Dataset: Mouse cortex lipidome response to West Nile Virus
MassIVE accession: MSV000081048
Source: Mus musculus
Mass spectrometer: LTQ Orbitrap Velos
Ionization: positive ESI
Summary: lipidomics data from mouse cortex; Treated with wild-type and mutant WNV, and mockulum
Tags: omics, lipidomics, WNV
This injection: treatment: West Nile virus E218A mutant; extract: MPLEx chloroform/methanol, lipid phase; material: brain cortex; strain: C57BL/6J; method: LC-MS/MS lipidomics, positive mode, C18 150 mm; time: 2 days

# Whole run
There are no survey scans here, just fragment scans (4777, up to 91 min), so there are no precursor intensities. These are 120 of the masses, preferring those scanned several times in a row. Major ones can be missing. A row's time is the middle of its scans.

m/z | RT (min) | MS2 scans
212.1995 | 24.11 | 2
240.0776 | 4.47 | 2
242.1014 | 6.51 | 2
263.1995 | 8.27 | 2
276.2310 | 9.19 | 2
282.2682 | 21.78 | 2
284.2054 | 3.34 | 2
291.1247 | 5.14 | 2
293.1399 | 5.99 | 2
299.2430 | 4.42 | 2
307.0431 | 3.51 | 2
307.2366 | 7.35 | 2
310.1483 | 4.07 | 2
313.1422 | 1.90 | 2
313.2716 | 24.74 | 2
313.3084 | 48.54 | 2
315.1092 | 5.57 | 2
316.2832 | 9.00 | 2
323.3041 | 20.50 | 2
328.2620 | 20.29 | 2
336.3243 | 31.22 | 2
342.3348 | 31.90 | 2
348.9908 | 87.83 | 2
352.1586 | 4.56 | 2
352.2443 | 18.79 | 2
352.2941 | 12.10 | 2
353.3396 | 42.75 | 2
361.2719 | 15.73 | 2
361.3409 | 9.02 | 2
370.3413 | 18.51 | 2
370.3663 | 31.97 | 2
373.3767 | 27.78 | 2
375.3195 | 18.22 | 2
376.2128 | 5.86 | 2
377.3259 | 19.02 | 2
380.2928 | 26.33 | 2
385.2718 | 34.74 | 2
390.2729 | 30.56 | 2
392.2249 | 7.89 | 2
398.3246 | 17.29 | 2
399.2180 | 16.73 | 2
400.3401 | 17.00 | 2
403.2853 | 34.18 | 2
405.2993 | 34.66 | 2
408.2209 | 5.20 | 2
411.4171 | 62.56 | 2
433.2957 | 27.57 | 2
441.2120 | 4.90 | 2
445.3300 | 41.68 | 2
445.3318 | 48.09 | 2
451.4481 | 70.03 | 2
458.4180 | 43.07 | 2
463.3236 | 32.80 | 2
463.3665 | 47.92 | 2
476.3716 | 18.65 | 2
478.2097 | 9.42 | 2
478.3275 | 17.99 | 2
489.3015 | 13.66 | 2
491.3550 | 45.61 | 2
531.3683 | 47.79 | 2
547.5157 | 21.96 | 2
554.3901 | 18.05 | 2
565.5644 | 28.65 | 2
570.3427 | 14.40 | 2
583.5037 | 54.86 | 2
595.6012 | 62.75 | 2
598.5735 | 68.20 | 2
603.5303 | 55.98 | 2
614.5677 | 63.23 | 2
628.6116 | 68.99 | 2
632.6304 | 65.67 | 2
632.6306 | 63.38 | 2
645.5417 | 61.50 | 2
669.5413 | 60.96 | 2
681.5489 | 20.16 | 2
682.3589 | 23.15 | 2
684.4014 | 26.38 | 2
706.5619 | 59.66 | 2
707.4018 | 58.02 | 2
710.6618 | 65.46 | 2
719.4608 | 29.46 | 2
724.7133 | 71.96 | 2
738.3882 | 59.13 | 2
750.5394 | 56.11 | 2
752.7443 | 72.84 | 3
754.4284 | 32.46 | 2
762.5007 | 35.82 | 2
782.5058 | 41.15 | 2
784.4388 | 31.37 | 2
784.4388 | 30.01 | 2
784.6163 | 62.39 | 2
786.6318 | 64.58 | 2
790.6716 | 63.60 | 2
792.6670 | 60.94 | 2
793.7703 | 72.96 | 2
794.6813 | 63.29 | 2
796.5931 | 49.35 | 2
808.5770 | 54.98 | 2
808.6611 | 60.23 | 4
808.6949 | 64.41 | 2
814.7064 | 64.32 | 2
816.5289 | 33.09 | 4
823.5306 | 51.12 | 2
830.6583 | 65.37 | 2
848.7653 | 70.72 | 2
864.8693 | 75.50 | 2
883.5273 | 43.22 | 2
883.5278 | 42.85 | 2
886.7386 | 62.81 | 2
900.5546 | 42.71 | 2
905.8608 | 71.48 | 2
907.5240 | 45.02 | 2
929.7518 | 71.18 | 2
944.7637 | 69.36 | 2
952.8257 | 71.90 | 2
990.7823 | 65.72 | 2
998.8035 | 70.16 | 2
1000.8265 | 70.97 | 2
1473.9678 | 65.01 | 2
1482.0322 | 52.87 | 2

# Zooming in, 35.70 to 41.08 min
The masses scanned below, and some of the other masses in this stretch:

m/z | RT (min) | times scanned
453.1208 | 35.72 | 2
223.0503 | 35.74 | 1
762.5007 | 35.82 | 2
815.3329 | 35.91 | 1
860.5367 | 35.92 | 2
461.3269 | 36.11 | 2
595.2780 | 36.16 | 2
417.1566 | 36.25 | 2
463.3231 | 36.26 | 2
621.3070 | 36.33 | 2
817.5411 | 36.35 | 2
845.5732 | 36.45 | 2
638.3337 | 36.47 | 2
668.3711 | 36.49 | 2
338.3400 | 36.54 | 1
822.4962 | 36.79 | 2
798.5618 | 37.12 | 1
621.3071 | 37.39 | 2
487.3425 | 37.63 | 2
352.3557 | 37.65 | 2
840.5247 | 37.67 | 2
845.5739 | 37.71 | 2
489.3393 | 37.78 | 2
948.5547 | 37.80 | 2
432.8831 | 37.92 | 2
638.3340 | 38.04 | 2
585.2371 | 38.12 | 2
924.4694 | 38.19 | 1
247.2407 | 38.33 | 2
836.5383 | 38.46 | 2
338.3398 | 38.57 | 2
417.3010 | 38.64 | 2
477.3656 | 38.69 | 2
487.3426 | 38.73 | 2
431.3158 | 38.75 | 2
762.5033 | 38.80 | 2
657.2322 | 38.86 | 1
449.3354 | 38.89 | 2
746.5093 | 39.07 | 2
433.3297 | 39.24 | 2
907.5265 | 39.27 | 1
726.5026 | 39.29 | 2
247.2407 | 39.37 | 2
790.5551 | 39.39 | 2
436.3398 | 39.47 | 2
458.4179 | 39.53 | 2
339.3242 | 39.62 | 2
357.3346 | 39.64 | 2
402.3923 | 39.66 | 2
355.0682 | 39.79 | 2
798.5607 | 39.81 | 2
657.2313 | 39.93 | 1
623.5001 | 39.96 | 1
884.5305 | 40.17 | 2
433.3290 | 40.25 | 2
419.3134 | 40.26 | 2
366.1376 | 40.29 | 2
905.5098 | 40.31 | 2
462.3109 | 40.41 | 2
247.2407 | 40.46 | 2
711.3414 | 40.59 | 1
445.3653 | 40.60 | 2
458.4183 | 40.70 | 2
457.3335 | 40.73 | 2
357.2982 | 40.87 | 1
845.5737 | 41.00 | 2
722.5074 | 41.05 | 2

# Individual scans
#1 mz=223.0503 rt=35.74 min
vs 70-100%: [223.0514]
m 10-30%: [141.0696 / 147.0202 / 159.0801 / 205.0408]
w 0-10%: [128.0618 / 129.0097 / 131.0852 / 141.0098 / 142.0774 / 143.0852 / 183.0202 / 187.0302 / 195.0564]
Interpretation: Level 4: C12H12ClO2+.

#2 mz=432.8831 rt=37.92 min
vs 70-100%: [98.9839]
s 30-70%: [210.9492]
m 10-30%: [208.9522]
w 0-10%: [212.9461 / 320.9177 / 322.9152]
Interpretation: Reads as inorganic or metal-containing ion. (p = 0.80)

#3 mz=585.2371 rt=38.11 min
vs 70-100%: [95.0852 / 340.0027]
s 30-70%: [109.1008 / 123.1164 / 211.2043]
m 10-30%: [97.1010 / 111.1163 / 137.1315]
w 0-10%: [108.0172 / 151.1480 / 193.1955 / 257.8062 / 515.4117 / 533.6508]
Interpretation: Small ions: 123.1164 C9H15+, 111.1163 C8H15+, 109.1008 C8H13+, 97.1010 C7H13+, 95.0852 C7H11+. Formula: undetermined. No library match.

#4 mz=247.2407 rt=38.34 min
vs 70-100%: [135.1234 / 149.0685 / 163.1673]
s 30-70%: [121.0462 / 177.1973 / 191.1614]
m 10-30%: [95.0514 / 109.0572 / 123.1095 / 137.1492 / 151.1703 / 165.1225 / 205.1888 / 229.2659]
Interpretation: Ion formula C18H31+; adduct and structure open. This scan alone may not settle the call. Much of the strong signal is not assigned to this ion.

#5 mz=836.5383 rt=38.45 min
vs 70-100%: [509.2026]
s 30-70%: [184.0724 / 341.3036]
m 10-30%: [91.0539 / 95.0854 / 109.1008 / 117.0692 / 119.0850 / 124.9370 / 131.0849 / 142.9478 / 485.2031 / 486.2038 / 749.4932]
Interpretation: Assigned product ions: 341.3036 C21H41O3+, 184.0724 C5H15NO4P+. Ion formula C46H79NO10P+; adduct and structure open.

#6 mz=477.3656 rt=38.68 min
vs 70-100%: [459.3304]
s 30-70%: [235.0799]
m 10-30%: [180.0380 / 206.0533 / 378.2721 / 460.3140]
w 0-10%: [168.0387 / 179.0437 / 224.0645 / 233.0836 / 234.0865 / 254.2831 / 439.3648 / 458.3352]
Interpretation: Ion formula probably C28H49N2O4+. This scan alone may not settle the call.

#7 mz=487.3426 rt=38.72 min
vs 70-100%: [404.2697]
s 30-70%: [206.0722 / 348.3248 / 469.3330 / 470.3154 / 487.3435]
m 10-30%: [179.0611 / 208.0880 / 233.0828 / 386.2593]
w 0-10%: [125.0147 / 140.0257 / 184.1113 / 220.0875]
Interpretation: Neutral losses: H2O to 469.3330. Formula candidates: C30H48ClN2O+, score 0.45. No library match.

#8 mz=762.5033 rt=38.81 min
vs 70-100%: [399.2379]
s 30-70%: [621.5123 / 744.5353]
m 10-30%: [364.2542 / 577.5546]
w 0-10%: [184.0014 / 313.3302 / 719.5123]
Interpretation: Ion formula C43H73NO8P+; adduct and structure open. This scan alone may not settle the call.

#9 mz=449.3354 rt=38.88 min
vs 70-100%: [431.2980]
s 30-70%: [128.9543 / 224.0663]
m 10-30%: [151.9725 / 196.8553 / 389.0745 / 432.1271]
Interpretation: Ion formula probably C26H45N2O4+. This scan alone may not settle the call.

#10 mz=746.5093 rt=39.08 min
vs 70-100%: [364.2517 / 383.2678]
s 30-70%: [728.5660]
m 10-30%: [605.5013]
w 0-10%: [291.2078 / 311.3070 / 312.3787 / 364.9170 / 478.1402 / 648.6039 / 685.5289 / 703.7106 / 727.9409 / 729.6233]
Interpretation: Likely the lipid PE O-38:7;O (C43H74NO8P, [M+H-H2O]+). This scan alone may not settle the call. (p = 0.71)

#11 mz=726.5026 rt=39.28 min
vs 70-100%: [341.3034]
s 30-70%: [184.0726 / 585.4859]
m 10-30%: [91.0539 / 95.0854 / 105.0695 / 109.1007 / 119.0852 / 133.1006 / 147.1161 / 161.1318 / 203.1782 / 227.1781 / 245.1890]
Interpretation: Ion formula C40H73NO8P+; adduct and structure open. (p = 1.00) Class: Glycerophospholipids.

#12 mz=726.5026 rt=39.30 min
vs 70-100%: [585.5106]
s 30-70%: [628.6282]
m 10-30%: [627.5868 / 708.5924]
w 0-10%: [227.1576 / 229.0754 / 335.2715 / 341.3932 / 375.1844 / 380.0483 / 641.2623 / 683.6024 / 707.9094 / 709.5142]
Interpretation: Ion formula C40H73NO8P+; adduct and structure open. (p = 0.98) Class: Glycerophospholipids. This scan alone may not settle the call.

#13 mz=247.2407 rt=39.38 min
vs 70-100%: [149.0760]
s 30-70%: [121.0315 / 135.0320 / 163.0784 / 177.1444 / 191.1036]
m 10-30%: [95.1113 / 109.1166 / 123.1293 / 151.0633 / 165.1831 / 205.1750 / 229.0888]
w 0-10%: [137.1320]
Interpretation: Ion formula C18H31+; adduct and structure open. This scan alone may not settle the call. Much of the strong signal is not assigned to this ion.

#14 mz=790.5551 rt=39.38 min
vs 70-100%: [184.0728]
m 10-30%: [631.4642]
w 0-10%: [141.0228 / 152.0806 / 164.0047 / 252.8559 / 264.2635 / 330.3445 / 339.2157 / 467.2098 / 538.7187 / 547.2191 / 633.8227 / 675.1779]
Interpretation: Assigned product ions: 339.2157 C19H31O5+, 184.0728 C5H15NO4P+. Likely the lipid PC 34:2;O2 (C42H80NO10P, [M+H]+). (p = 0.71)

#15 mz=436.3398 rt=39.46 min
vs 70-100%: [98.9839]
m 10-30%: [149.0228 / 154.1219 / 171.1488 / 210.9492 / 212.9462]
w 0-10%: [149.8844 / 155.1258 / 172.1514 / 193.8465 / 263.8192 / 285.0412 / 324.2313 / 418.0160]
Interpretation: Ion formula probably C26H46NO4+. This scan alone may not settle the call. Much of the strong signal is not assigned to this ion.

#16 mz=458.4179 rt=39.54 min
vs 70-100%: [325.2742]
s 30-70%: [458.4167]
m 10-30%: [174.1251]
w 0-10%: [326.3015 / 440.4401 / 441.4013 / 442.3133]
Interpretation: Ion formula C27H56NO4+; adduct and structure open. This scan alone may not settle the call. Much of the strong signal is not assigned to this ion.

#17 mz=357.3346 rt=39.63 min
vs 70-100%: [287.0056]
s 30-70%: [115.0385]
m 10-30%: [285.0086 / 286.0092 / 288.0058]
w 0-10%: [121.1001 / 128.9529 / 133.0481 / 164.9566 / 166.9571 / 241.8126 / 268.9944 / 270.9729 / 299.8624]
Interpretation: Ion formula C22H45O3+; adduct and structure open. This ion alone may not settle the call.

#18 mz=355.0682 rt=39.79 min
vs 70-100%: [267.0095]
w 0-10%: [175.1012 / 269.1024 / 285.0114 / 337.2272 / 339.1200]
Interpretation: Reads as inorganic or metal-containing ion. This scan alone may not settle the call. (p = 0.78)

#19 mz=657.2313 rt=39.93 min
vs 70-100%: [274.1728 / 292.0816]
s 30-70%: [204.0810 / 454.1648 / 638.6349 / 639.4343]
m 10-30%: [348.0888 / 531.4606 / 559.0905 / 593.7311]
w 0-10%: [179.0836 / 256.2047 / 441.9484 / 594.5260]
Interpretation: Assigned product ions: 292.0816 C14H14NO6+, 256.2047 C18H26N+, 204.0810 C15H10N+. Ion formula probably C25H41N2O18+.

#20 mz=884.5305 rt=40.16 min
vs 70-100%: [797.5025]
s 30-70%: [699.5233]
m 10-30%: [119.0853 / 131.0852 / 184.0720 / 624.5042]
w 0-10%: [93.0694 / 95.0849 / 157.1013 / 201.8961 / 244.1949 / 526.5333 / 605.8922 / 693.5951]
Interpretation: Ion formula probably C46H78NO15+. This scan alone may not settle the call. (p = 0.77)

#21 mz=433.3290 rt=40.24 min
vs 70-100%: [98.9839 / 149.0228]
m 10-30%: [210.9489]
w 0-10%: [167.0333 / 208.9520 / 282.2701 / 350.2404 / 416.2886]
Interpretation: Ion formula probably C27H45O4+. Much of the strong signal is not assigned to this ion.

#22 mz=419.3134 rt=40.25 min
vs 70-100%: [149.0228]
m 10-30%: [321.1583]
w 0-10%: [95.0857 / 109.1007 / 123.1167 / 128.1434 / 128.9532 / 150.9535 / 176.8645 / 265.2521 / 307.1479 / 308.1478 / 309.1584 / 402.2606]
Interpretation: Likely formula C26H42O4 ([M+H]+, ion C26H43O4+). (p = 0.84). Class: Benzene and substituted derivatives.
Possible structures for C26H42O4 [M+H]+ (probability):
- 0.27 Diisononyl phthalate, CC(C)CCCCCCOC(=O)c1ccccc1C(=O)OCCCCCCC(C)C
- 0.07 Octyl decyl phthalate, CCCCCCCCCCOC(=O)c1ccccc1C(=O)OCCCCCCCC
- 0.05 2-(16-methylheptadecoxycarbonyl)benzoic acid, CC(C)CCCCCCCCCCCCCCCOC(=O)c1ccccc1C(=O)O
- 0.05 Dinonyl phthalate, CCCCCCCCCOC(=O)c1ccccc1C(=O)OCCCCCCCCC
- 0.05 2-octadecoxycarbonylbenzoic acid, CCCCCCCCCCCCCCCCCCOC(=O)c1ccccc1C(=O)O
- 0.51 something else

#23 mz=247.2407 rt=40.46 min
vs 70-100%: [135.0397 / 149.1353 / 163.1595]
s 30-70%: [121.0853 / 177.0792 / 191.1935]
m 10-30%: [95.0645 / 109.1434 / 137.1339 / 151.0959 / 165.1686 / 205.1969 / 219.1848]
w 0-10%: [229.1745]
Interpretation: Ion formula C18H31+; adduct and structure open. This scan alone may not settle the call. Much of the strong signal is not assigned to this ion.

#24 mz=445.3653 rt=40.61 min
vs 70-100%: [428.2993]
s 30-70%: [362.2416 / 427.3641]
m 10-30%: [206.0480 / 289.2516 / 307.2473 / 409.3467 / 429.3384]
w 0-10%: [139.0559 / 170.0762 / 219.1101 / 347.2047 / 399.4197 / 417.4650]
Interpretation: Neutral losses: 2 H2O to 409.3467. Ion formula probably C29H49O3+. This scan alone may not settle the call. Much of the strong signal is not assigned to this ion.

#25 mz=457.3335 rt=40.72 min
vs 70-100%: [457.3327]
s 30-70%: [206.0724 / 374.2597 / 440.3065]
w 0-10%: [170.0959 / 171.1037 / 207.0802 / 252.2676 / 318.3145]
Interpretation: Small ions: 170.0959 C12H12N+. Formula candidates: C29H46ClN2+, score 0.13. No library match.

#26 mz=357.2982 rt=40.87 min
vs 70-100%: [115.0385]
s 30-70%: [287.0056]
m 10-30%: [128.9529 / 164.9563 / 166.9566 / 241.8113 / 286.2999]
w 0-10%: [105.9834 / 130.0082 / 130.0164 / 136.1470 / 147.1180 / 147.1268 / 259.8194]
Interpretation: Likely formula C21H40O4 ([M+H]+, ion C21H41O4+).

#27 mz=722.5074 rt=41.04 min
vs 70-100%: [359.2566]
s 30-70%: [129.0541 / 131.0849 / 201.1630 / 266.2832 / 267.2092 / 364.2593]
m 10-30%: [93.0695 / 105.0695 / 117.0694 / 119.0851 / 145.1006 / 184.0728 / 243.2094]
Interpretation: Fragments: 364.2593 C18H39NO4P+, 359.2566 C23H35O3+, 266.2832 C18H36N+, 201.1630 C15H21+. Ion formula C41H73NO7P+; adduct and structure open. (p = 0.99) Class: Glycerophospholipids.

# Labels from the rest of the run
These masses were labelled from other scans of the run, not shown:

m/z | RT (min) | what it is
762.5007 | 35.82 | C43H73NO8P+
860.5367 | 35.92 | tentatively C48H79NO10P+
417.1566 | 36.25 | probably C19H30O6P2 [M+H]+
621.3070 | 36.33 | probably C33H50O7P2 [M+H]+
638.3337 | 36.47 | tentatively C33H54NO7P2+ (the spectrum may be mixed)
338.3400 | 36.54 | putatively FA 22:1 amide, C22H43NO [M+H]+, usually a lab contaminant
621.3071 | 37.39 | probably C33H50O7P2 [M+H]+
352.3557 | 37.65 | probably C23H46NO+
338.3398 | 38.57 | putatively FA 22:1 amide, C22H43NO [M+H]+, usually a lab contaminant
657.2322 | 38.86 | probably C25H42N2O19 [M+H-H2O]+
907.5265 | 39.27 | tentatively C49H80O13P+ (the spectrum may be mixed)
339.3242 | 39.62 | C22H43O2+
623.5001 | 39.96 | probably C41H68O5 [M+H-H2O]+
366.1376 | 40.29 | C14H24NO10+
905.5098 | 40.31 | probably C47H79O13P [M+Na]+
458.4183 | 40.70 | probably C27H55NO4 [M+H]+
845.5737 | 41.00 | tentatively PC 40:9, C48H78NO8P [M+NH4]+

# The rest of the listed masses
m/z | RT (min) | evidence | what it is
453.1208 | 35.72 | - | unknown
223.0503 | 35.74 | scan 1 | C12H12ClO2+
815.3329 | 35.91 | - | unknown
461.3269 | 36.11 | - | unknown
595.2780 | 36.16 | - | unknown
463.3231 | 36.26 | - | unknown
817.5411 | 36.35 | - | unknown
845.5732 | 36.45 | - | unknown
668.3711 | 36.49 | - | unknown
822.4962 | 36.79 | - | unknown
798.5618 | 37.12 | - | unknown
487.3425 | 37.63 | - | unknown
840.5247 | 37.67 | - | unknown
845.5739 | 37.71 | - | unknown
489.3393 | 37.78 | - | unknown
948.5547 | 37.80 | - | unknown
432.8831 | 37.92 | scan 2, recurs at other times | probably an inorganic or metal-containing ion (perhaps background, or a peak's tail)
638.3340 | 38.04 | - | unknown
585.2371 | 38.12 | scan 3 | unknown
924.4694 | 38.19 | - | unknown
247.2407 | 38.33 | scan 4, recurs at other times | probably C18H31+ (the spectrum may be mixed) (perhaps background, or a peak's tail)
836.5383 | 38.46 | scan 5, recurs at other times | probably C46H79NO10P+ (perhaps background, or a peak's tail)
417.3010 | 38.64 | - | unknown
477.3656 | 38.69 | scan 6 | tentatively C28H49N2O4+
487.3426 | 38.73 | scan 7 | unknown
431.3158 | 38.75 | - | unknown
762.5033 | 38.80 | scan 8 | probably C43H73NO8P+
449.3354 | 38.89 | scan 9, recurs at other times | tentatively C26H45N2O4+ (perhaps background, or a peak's tail)
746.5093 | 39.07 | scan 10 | likely PE O-38:7;O, C43H74NO8P [M+H-H2O]+
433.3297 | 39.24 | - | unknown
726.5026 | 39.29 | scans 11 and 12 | C40H73NO8P+
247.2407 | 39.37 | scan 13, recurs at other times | probably C18H31+ (the spectrum may be mixed) (perhaps background, or a peak's tail)
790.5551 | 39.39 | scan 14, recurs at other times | likely PC 34:2;O2, C42H80NO10P [M+H]+ (perhaps background, or a peak's tail)
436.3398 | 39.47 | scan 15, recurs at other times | tentatively C26H46NO4+ (the spectrum may be mixed) (perhaps background, or a peak's tail)
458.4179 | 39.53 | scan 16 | probably C27H56NO4+ (the spectrum may be mixed)
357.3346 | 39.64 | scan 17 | probably C22H45O3+
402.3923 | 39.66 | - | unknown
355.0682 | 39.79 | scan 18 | probably an inorganic or metal-containing ion
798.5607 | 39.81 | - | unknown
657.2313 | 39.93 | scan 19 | tentatively C25H41N2O18+
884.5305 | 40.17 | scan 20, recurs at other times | tentatively C46H78NO15+ (perhaps background, or a peak's tail)
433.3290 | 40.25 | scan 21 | tentatively C27H45O4+ (the spectrum may be mixed)
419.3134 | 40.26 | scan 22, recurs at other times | probably C26H42O4 [M+H]+ (perhaps background, or a peak's tail)
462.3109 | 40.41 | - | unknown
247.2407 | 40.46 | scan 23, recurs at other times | probably C18H31+ (the spectrum may be mixed) (perhaps background, or a peak's tail)
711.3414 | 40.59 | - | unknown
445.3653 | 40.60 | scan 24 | tentatively C29H49O3+ (the spectrum may be mixed)
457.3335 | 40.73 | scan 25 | unknown
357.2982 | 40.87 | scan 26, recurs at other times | probably C21H40O4 [M+H]+ (perhaps background, or a peak's tail)
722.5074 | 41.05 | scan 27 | C41H73NO7P+